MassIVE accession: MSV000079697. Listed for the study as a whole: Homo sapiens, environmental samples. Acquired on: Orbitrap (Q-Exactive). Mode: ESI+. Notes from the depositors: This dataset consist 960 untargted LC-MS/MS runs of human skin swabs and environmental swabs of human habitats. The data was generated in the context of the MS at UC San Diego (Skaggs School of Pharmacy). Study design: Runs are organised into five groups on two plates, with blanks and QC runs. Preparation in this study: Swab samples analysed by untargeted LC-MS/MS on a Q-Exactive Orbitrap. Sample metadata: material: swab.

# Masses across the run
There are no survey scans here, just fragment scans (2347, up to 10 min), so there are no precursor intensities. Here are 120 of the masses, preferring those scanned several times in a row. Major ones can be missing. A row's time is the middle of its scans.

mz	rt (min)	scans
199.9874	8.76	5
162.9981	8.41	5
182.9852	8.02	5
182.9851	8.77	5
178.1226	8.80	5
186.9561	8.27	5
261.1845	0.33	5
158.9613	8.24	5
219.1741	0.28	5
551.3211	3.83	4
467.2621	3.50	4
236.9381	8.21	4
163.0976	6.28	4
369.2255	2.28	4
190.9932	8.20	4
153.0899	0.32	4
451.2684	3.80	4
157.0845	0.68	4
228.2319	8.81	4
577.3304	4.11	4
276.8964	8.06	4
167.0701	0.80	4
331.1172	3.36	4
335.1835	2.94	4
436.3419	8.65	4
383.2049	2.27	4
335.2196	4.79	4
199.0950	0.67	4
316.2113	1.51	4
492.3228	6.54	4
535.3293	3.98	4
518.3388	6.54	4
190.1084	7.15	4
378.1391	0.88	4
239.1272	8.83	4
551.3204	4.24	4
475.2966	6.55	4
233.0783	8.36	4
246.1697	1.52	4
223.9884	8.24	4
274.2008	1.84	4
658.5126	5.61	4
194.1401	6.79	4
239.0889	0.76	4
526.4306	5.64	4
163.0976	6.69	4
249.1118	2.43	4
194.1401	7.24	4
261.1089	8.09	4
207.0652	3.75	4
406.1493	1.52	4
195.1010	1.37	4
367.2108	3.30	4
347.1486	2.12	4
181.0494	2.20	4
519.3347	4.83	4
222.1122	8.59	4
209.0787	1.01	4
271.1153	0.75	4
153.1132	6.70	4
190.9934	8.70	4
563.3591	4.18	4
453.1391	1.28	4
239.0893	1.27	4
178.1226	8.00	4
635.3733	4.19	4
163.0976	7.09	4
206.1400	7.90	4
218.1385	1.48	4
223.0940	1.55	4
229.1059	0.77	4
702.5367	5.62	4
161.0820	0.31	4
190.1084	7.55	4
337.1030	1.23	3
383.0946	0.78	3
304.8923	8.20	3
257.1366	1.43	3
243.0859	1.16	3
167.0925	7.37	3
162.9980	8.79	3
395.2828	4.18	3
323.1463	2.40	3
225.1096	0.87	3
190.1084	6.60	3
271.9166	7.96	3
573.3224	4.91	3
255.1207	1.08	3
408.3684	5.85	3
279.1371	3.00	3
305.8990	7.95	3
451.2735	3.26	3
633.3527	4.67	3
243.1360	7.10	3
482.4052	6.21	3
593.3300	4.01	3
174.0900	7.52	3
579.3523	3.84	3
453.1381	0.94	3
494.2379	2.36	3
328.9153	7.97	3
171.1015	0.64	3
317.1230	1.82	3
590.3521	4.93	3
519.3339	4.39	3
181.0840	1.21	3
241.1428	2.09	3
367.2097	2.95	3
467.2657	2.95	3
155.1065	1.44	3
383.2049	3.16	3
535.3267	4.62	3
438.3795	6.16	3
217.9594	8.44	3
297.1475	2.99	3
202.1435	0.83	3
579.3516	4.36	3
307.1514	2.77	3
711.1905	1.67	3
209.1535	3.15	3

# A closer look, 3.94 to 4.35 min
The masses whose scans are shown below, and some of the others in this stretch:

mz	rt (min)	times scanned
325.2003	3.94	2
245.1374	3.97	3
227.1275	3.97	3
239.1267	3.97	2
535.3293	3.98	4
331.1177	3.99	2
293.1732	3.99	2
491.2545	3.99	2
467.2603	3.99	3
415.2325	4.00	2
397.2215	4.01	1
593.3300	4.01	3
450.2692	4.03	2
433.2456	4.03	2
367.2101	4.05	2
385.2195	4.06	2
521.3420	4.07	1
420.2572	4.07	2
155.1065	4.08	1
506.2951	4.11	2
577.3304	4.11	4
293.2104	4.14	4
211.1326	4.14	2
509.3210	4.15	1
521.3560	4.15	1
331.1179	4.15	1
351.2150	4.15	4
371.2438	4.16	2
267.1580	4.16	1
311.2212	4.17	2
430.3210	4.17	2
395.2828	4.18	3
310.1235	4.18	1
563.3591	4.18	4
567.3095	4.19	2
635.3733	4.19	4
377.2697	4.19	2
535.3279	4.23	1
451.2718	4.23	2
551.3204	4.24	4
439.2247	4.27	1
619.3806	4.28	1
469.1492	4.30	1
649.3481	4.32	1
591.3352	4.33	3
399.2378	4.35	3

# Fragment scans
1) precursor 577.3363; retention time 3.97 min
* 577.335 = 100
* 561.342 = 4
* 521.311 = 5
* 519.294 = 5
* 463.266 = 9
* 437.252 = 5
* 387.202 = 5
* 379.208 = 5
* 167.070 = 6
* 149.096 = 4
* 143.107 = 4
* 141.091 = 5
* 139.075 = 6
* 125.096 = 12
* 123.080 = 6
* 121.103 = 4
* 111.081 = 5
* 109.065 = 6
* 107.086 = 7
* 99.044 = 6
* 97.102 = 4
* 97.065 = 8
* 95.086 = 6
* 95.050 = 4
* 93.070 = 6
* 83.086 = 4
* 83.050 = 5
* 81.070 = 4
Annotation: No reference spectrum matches. No formula scored well. By mass alone: 143.107 C8H15O2+, 141.091 C8H13O2+, 111.081 C7H11O+, 109.065 C7H9O+, 107.086 C8H11+, 99.044 C5H7O2+, 97.102 C7H13+, 97.065 C6H9O+, 95.086 C7H11+, 95.050 C6H7O+, 93.070 C7H9+, 83.086 C6H11+, 83.050 C5H7O+, 81.070 C6H9+.

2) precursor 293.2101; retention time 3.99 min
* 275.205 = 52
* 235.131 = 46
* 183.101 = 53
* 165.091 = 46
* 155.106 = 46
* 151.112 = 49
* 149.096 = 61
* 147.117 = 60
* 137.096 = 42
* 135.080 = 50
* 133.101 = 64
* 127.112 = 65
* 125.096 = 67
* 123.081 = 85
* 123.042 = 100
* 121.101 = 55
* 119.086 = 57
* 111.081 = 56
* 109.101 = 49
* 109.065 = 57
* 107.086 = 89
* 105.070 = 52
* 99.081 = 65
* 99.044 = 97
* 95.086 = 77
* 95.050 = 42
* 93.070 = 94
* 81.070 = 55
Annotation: Ion formula C18H29O3+; adduct and structure open. Estimated probability 1.00.
Annotated peaks:
- m/z 81.070 C6H9+
- m/z 93.070 C7H9+
- m/z 95.050 C6H7O+
- m/z 95.086 C7H11+
- m/z 99.044 C5H7O2+
- m/z 99.081 C6H11O+
- m/z 105.070 C8H9+
- m/z 107.086 C8H11+
- m/z 109.065 C7H9O+
- m/z 109.101 C8H13+
- m/z 111.081 C7H11O+
- m/z 119.086 C9H11+
- m/z 127.112 C8H15O+
- m/z 137.096 C9H13O+
- m/z 147.117 C11H15+
- m/z 151.112 C10H15O+
- m/z 155.106 C9H15O2+
- m/z 165.091 C10H13O2+
- m/z 183.101 C10H15O3+

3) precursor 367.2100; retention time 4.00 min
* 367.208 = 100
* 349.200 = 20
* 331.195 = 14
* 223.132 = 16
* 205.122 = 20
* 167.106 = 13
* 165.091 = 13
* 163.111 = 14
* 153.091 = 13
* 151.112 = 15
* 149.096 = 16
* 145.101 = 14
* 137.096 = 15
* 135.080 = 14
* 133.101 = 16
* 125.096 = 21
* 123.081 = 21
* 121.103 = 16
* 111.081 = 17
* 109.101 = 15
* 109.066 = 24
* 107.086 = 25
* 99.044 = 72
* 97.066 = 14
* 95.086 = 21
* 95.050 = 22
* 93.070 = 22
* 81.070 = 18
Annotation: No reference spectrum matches. No formula scored well. Losses from the precursor: H2O to 349.200. By mass alone: 163.111 C11H15O+, 151.112 C10H15O+, 145.101 C11H13+, 137.096 C9H13O+, 111.081 C7H11O+, 109.101 C8H13+, 107.086 C8H11+, 99.044 C5H7O2+, 95.086 C7H11+, 95.050 C6H7O+, 93.070 C7H9+, 81.070 C6H9+.

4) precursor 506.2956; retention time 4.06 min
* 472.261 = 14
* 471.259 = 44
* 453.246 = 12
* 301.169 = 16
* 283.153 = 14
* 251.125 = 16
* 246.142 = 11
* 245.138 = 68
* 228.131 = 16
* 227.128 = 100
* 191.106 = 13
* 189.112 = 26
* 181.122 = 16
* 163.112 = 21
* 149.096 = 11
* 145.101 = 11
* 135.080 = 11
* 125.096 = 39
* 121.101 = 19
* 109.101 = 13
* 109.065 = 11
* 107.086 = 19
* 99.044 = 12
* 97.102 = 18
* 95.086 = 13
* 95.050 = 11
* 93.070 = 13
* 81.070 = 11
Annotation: Tentative composition C24H44NO10+. Estimated probability 0.88.
Annotated peaks:
- m/z 81.070 C6H9+
- m/z 93.070 C7H9+
- m/z 95.086 C7H11+
- m/z 97.102 C7H13+
- m/z 99.044 C5H7O2+
- m/z 107.086 C8H11+
- m/z 109.065 C7H9O+
- m/z 109.101 C8H13+
- m/z 145.101 C11H13+
- m/z 163.112 C11H15O+
- m/z 181.122 C11H17O2+
- m/z 189.112 C9H17O4+
- m/z 191.106 C12H15O2+
- m/z 227.128 C12H19O4+
- m/z 245.138 C12H21O5+
- m/z 283.153 C15H23O5+
- m/z 453.246 C24H37O8+
- m/z 471.259 C24H39O9+

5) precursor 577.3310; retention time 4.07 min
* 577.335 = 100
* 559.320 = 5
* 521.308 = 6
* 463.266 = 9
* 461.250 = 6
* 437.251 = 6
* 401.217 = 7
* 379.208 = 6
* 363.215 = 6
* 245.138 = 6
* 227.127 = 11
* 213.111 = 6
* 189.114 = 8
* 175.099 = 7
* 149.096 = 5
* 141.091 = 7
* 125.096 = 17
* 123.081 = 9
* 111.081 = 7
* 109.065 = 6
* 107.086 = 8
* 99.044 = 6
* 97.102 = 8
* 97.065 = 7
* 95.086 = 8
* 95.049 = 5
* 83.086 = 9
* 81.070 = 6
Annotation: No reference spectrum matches. No formula scored well. Losses from the precursor: H2O to 559.320. By mass alone: 141.091 C8H13O2+, 111.081 C7H11O+, 109.065 C7H9O+, 107.086 C8H11+, 99.044 C5H7O2+, 97.102 C7H13+, 97.065 C6H9O+, 95.086 C7H11+, 95.049 C6H7O+, 83.086 C6H11+, 81.070 C6H9+.

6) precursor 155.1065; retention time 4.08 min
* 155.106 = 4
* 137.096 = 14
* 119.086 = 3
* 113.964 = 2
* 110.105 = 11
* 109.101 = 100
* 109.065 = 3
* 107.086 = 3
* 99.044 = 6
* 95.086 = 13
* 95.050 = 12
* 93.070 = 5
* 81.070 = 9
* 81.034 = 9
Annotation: Ion formula C9H15O2+; adduct and structure open. Estimated probability 1.00.
Annotated peaks:
- m/z 81.034 C5H5O+
- m/z 81.070 C6H9+
- m/z 93.070 C7H9+
- m/z 95.050 C6H7O+
- m/z 95.086 C7H11+
- m/z 99.044 C5H7O2+
- m/z 109.101 C8H13+
- m/z 137.096 C9H13O+
- m/z 155.106 C9H15O2+ (precursor)

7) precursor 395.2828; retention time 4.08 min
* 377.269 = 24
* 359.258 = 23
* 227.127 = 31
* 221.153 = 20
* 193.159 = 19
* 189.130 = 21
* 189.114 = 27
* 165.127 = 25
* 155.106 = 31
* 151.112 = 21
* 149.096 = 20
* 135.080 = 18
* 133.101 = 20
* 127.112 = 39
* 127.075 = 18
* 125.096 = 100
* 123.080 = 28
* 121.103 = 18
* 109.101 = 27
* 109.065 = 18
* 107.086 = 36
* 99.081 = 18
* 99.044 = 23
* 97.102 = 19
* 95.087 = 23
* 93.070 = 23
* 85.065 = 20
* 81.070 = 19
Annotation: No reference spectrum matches. No formula scored well. By mass alone: 165.127 C11H17O+, 155.106 C9H15O2+, 151.112 C10H15O+, 127.112 C8H15O+, 127.075 C7H11O2+, 109.101 C8H13+, 109.065 C7H9O+, 107.086 C8H11+, 99.081 C6H11O+, 99.044 C5H7O2+, 97.102 C7H13+, 93.070 C7H9+, 85.065 C5H9O+, 81.070 C6H9+.

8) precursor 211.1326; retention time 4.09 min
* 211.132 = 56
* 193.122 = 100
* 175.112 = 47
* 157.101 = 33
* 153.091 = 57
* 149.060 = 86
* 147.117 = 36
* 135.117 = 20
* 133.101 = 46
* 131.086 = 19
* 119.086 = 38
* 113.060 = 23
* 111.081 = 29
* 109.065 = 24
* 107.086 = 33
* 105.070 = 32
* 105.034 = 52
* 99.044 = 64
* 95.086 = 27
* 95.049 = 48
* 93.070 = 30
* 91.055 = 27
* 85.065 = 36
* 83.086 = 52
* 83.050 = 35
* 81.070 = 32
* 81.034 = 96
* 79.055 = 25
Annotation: Ion formula C12H19O3+; adduct and structure open. Estimated probability 1.00.
Annotated peaks:
- m/z 79.055 C6H7+
- m/z 81.034 C5H5O+
- m/z 81.070 C6H9+
- m/z 83.050 C5H7O+
- m/z 83.086 C6H11+
- m/z 85.065 C5H9O+
- m/z 91.055 C7H7+
- m/z 93.070 C7H9+
- m/z 95.049 C6H7O+
- m/z 95.086 C7H11+
- m/z 99.044 C5H7O2+
- m/z 105.034 C7H5O+
- m/z 105.070 C8H9+
- m/z 107.086 C8H11+
- m/z 109.065 C7H9O+
- m/z 111.081 C7H11O+
- m/z 113.060 C6H9O2+
- m/z 119.086 C9H11+
- m/z 131.086 C10H11+
- m/z 135.117 C10H15+
- m/z 147.117 C11H15+
- m/z 149.060 C9H9O2+
- m/z 157.101 C12H13+
- m/z 175.112 C12H15O+
- m/z 193.122 C12H17O2+
- m/z 211.132 C12H19O3+ (precursor)

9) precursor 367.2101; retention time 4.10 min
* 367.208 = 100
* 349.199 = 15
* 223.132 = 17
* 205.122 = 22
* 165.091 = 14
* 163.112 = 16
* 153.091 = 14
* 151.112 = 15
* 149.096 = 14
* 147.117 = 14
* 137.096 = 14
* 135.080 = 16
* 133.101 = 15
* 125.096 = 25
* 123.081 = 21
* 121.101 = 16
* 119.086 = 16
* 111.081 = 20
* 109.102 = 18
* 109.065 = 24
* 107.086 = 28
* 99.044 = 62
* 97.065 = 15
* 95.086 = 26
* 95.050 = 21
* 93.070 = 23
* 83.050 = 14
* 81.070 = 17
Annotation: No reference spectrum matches. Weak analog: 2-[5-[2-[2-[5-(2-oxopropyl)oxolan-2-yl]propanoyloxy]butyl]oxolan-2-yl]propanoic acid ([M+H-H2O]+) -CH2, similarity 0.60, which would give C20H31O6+. Candidate ion formulas, none certain: C20H31O6+ 0.89. If C20H31O6+: peaks explained: 349.199 C20H29O5+, 223.132 C13H19O3+, 205.122 C13H17O2+, 165.091 C10H13O2+, 163.112 C11H15O+, 151.112 C10H15O+, 147.117 C11H15+, 137.096 C9H13O+, 119.086 C9H11+, 111.081 C7H11O+, 109.102 C8H13+, 109.065 C7H9O+, 107.086 C8H11+, 99.044 C5H7O2+, 97.065 C6H9O+, 95.086 C7H11+, 95.050 C6H7O+, 93.070 C7H9+, 83.050 C5H7O+, 81.070 C6H9+. Losses from the precursor: H2O to 349.199.

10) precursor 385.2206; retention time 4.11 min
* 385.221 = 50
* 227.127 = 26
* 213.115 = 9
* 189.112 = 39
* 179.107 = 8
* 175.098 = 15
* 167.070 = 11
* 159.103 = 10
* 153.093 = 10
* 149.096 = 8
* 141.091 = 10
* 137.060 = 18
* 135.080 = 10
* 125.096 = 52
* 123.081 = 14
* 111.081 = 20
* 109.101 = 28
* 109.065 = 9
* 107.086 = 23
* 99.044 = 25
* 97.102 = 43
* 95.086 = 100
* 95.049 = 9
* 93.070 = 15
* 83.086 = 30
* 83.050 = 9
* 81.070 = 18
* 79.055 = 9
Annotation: Tentative composition C20H33O7+. Another ion of the same compound would help confirm this. Estimated probability 0.60.
Annotated peaks:
- m/z 79.055 C6H7+
- m/z 81.070 C6H9+
- m/z 83.050 C5H7O+
- m/z 83.086 C6H11+
- m/z 93.070 C7H9+
- m/z 95.049 C6H7O+
- m/z 95.086 C7H11+
- m/z 97.102 C7H13+
- m/z 99.044 C5H7O2+
- m/z 107.086 C8H11+
- m/z 109.065 C7H9O+
- m/z 109.101 C8H13+
- m/z 111.081 C7H11O+
- m/z 137.060 C8H9O2+
- m/z 141.091 C8H13O2+
- m/z 167.070 C9H11O3+
- m/z 179.107 C11H15O2+
- m/z 189.112 C9H17O4+
- m/z 227.127 C12H19O4+
- m/z 385.221 C20H33O7+ (precursor)

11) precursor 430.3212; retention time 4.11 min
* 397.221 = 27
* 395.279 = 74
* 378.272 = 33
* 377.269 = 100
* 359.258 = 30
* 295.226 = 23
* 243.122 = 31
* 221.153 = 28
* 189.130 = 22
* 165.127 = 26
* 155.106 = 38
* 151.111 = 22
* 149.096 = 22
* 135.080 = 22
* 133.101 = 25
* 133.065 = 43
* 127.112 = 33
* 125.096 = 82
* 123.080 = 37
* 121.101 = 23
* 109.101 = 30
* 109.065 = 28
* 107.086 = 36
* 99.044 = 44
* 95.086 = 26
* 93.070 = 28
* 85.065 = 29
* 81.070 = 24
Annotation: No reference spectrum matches. No formula scored well. By mass alone: 165.127 C11H17O+, 155.106 C9H15O2+, 151.111 C10H15O+, 127.112 C8H15O+, 109.101 C8H13+, 109.065 C7H9O+, 107.086 C8H11+, 99.044 C5H7O2+, 95.086 C7H11+, 93.070 C7H9+, 85.065 C5H9O+, 81.070 C6H9+.

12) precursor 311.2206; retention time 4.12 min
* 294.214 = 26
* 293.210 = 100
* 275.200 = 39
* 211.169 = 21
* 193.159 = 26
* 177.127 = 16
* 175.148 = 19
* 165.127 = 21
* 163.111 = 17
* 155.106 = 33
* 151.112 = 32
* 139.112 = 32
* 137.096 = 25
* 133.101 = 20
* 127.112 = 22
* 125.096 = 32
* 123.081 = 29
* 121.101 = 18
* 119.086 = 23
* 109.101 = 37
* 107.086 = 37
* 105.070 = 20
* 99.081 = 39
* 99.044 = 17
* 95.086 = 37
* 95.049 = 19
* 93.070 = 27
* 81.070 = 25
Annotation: Ion formula C18H31O4+; adduct and structure open. Estimated probability 1.00.
Annotated peaks:
- m/z 81.070 C6H9+
- m/z 93.070 C7H9+
- m/z 95.049 C6H7O+
- m/z 95.086 C7H11+
- m/z 99.044 C5H7O2+
- m/z 99.081 C6H11O+
- m/z 105.070 C8H9+
- m/z 107.086 C8H11+
- m/z 109.101 C8H13+
- m/z 119.086 C9H11+
- m/z 127.112 C8H15O+
- m/z 137.096 C9H13O+
- m/z 139.112 C9H15O+
- m/z 151.112 C10H15O+
- m/z 155.106 C9H15O2+
- m/z 163.111 C11H15O+
- m/z 165.127 C11H17O+
- m/z 175.148 C13H19+
- m/z 177.127 C12H17O+
- m/z 193.159 C13H21O+
- m/z 211.169 C13H23O2+
- m/z 275.200 C18H27O2+
- m/z 293.210 C18H29O3+

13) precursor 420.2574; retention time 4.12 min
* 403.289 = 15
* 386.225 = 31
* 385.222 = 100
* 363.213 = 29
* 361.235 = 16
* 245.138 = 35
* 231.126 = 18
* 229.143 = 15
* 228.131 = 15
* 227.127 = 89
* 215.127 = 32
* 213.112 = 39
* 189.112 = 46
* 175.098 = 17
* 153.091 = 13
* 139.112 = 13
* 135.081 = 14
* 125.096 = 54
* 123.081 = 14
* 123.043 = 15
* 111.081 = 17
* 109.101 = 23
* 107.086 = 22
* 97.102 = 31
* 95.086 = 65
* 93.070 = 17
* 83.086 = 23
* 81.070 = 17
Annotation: Tentative composition C20H38NO8+.
Annotated peaks:
- m/z 81.070 C6H9+
- m/z 83.086 C6H11+
- m/z 93.070 C7H9+
- m/z 95.086 C7H11+
- m/z 97.102 C7H13+
- m/z 107.086 C8H11+
- m/z 109.101 C8H13+
- m/z 111.081 C7H11O+
- m/z 123.043 C7H7O2+
- m/z 139.112 C9H15O+
- m/z 175.098 C11H13NO+•
- m/z 189.112 C9H17O4+
- m/z 213.112 C11H17O4+
- m/z 215.127 C11H19O4+
- m/z 227.127 C12H19O4+
- m/z 229.143 C12H21O4+
- m/z 231.126 C14H17NO2+•
- m/z 245.138 C12H21O5+
- m/z 385.222 C20H33O7+

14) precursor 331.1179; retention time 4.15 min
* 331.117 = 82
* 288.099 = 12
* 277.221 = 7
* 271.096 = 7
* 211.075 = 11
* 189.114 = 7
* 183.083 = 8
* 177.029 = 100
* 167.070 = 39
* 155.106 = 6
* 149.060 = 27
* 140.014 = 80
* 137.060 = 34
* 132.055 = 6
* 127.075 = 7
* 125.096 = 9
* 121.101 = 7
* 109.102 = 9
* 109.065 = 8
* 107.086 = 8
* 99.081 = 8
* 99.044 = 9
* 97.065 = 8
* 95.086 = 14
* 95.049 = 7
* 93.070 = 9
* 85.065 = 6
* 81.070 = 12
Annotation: Tentative composition C18H19O6+. A better scan would help confirm this.

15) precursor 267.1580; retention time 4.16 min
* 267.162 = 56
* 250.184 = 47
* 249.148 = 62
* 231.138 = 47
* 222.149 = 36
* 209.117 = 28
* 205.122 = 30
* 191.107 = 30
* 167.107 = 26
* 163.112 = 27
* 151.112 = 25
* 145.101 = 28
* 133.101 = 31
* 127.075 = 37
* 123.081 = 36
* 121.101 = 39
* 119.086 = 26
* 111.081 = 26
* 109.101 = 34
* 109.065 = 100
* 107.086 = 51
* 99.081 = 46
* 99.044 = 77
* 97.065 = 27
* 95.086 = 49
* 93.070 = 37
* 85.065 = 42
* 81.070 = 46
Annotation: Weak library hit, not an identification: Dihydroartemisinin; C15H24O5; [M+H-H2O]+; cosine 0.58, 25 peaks. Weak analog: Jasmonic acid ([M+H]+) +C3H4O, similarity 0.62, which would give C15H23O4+. Candidate ion formulas, none certain: C15H23O4+ 0.89. If C15H23O4+: peaks explained: 249.148 C15H21O3+, 231.138 C15H19O2+, 209.117 C12H17O3+, 205.122 C13H17O2+, 191.107 C12H15O2+, 167.107 C10H15O2+, 163.112 C11H15O+, 151.112 C10H15O+, 145.101 C11H13+, 127.075 C7H11O2+, 119.086 C9H11+, 111.081 C7H11O+, 109.101 C8H13+, 109.065 C7H9O+, 107.086 C8H11+, 99.081 C6H11O+, 99.044 C5H7O2+, 97.065 C6H9O+, 95.086 C7H11+, 93.070 C7H9+, 85.065 C5H9O+, 81.070 C6H9+. Losses from the precursor: H2O to 249.148, 2 H2O to 231.138.

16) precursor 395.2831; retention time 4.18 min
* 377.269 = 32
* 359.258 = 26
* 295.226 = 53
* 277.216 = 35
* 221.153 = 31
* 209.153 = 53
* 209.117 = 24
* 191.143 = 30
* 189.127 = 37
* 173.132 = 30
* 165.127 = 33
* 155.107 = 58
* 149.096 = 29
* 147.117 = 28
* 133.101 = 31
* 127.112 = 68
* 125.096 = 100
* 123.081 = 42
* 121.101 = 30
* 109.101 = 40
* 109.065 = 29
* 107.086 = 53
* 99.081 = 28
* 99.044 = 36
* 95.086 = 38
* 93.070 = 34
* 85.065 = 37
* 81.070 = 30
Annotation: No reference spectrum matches. No formula scored well. By mass alone: 173.132 C13H17+, 165.127 C11H17O+, 155.107 C9H15O2+, 147.117 C11H15+, 127.112 C8H15O+, 109.101 C8H13+, 109.065 C7H9O+, 107.086 C8H11+, 99.081 C6H11O+, 99.044 C5H7O2+, 95.086 C7H11+, 93.070 C7H9+, 85.065 C5H9O+, 81.070 C6H9+.

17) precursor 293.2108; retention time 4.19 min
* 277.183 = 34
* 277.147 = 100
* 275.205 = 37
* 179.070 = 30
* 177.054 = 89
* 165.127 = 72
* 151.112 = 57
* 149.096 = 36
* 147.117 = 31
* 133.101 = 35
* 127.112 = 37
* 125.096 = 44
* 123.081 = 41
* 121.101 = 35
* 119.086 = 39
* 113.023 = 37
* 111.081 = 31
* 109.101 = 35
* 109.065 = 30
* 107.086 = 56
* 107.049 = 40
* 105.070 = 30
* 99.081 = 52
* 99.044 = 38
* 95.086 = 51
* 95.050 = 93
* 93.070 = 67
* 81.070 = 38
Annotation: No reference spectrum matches. No formula scored well. By mass alone: 165.127 C11H17O+, 151.112 C10H15O+, 147.117 C11H15+, 127.112 C8H15O+, 119.086 C9H11+, 113.023 C5H5O3+, 111.081 C7H11O+, 109.101 C8H13+, 109.065 C7H9O+, 107.086 C8H11+, 107.049 C7H7O+, 105.070 C8H9+, 99.081 C6H11O+, 99.044 C5H7O2+, 95.086 C7H11+, 95.050 C6H7O+, 93.070 C7H9+, 81.070 C6H9+.

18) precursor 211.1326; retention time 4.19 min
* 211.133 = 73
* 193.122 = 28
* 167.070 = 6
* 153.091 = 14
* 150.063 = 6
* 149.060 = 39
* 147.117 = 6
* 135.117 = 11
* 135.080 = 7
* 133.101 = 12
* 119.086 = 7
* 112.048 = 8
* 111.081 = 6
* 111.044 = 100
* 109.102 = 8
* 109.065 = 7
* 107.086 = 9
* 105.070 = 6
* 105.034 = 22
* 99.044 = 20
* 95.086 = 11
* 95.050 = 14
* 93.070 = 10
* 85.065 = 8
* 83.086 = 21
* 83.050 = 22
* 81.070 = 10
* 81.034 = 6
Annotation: Ion formula C12H19O3+; adduct and structure open. Estimated probability 1.00.
Annotated peaks:
- m/z 81.034 C5H5O+
- m/z 81.070 C6H9+
- m/z 83.050 C5H7O+
- m/z 83.086 C6H11+
- m/z 85.065 C5H9O+
- m/z 93.070 C7H9+
- m/z 95.050 C6H7O+
- m/z 95.086 C7H11+
- m/z 99.044 C5H7O2+
- m/z 105.034 C7H5O+
- m/z 105.070 C8H9+
- m/z 107.086 C8H11+
- m/z 109.065 C7H9O+
- m/z 109.102 C8H13+
- m/z 111.044 C6H7O2+
- m/z 111.081 C7H11O+
- m/z 119.086 C9H11+
- m/z 135.117 C10H15+
- m/z 147.117 C11H15+
- m/z 149.060 C9H9O2+
- m/z 167.070 C9H11O3+
- m/z 193.122 C12H17O2+
- m/z 211.133 C12H19O3+ (precursor)

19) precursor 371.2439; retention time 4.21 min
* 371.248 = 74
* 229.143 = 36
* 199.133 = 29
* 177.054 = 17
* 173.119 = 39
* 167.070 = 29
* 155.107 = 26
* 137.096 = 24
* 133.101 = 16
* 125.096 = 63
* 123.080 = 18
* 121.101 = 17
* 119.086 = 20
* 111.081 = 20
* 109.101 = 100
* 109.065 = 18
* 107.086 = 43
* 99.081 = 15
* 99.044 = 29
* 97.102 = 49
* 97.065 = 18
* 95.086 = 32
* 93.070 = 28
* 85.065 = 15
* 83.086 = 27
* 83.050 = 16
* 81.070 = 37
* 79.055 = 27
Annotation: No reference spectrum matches. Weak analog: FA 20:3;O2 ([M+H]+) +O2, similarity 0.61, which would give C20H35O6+. Candidate ion formulas, none certain: C20H35O6+ 0.70. Top candidate: [M+H]+ of C20H34O6. If C20H35O6+: peaks explained: 229.143 C12H21O4+, 199.133 C11H19O3+, 177.054 C10H9O3+, 167.070 C9H11O3+, 155.107 C9H15O2+, 137.096 C9H13O+, 119.086 C9H11+, 111.081 C7H11O+, 109.101 C8H13+, 109.065 C7H9O+, 107.086 C8H11+, 99.081 C6H11O+, 99.044 C5H7O2+, 97.102 C7H13+, 97.065 C6H9O+, 95.086 C7H11+, 93.070 C7H9+, 85.065 C5H9O+, 83.086 C6H11+, 83.050 C5H7O+, 81.070 C6H9+, 79.055 C6H7+.

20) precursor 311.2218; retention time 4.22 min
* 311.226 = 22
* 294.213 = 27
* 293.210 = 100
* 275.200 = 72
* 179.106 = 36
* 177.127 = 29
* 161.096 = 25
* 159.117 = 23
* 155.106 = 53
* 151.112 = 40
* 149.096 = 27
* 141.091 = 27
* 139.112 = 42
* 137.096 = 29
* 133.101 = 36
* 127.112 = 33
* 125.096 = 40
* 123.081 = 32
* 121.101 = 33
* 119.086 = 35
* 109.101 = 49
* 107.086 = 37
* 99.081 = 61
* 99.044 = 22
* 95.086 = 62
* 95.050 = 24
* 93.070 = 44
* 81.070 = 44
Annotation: Ion formula C18H31O4+; adduct and structure open. Estimated probability 1.00.
Annotated peaks:
- m/z 81.070 C6H9+
- m/z 93.070 C7H9+
- m/z 95.050 C6H7O+
- m/z 95.086 C7H11+
- m/z 99.044 C5H7O2+
- m/z 99.081 C6H11O+
- m/z 107.086 C8H11+
- m/z 109.101 C8H13+
- m/z 119.086 C9H11+
- m/z 127.112 C8H15O+
- m/z 137.096 C9H13O+
- m/z 139.112 C9H15O+
- m/z 141.091 C8H13O2+
- m/z 151.112 C10H15O+
- m/z 155.106 C9H15O2+
- m/z 159.117 C12H15+
- m/z 161.096 C11H13O+
- m/z 177.127 C12H17O+
- m/z 179.106 C11H15O2+
- m/z 275.200 C18H27O2+
- m/z 293.210 C18H29O3+

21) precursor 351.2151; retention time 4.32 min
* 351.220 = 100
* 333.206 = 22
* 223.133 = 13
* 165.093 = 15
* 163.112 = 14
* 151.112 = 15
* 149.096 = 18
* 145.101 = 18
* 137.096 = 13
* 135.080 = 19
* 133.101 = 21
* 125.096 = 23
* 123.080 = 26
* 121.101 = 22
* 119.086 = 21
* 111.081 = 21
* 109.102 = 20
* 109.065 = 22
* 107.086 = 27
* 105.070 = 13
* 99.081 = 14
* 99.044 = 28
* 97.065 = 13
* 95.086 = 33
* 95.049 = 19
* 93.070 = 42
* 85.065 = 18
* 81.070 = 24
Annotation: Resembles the [M+H-H2O]+ spectrum of FA 18:3;O2 (m/z 293.2111); the precursor differs by +C2H2O2. Ion formula C20H31O5+. The scaffold is a hypothesis.
Annotated peaks:
- m/z 81.070 C6H9+
- m/z 93.070 C7H9+
- m/z 95.049 C6H7O+
- m/z 95.086 C7H11+
- m/z 97.065 C6H9O+
- m/z 99.081 C6H11O+
- m/z 105.070 C8H9+
- m/z 107.086 C8H11+
- m/z 109.065 C7H9O+
- m/z 109.102 C8H13+
- m/z 111.081 C7H11O+
- m/z 119.086 C9H11+
- m/z 137.096 C9H13O+
- m/z 145.101 C11H13+
- m/z 163.112 C11H15O+
- m/z 223.133 C13H19O3+
- m/z 333.206 C20H29O4+
- m/z 351.220 C20H31O5+ (precursor)

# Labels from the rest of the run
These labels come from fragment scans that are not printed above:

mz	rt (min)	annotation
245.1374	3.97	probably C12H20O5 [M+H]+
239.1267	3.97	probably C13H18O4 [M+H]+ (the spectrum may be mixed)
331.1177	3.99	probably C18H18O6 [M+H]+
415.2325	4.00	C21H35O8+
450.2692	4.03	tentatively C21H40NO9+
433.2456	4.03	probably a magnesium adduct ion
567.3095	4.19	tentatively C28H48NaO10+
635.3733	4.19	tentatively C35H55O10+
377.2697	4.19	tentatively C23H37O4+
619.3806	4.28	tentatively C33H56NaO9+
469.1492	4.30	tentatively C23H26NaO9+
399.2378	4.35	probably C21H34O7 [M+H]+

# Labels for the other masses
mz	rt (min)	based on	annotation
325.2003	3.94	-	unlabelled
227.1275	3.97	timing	probably [M+H-H2O]+ of the molecule that gives 245.1374 (C12H20O5)
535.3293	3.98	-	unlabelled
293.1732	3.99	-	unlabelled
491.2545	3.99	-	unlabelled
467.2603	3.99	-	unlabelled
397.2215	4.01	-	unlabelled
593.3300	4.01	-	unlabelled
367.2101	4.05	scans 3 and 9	unlabelled
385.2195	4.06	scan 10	tentatively C20H33O7+
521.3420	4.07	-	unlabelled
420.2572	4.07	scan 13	tentatively C20H38NO8+
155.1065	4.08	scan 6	C9H15O2+
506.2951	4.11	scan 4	tentatively C24H44NO10+
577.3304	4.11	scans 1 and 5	unlabelled
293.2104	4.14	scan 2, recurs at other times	C18H29O3+ (perhaps background, or a peak's tail)
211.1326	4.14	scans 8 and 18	C12H19O3+
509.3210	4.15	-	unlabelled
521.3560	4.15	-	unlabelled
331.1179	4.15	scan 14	tentatively C18H19O6+
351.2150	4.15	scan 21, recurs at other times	C20H31O5+ (perhaps background, or a peak's tail)
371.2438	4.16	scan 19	unlabelled
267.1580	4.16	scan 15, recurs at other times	unlabelled (perhaps background, or a peak's tail)
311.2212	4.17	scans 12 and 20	C18H31O4+
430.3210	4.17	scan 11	unlabelled
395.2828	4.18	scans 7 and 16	unlabelled
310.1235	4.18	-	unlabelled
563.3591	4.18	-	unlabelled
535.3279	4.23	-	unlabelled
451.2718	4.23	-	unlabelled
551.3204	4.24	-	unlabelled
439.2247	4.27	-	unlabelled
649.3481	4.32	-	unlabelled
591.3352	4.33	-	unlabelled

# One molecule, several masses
- At 3.97 min, 2 masses probably come from one molecule, C12H20O5: 245.1374 [M+H]+ and 227.1275 [M+H-H2O]+.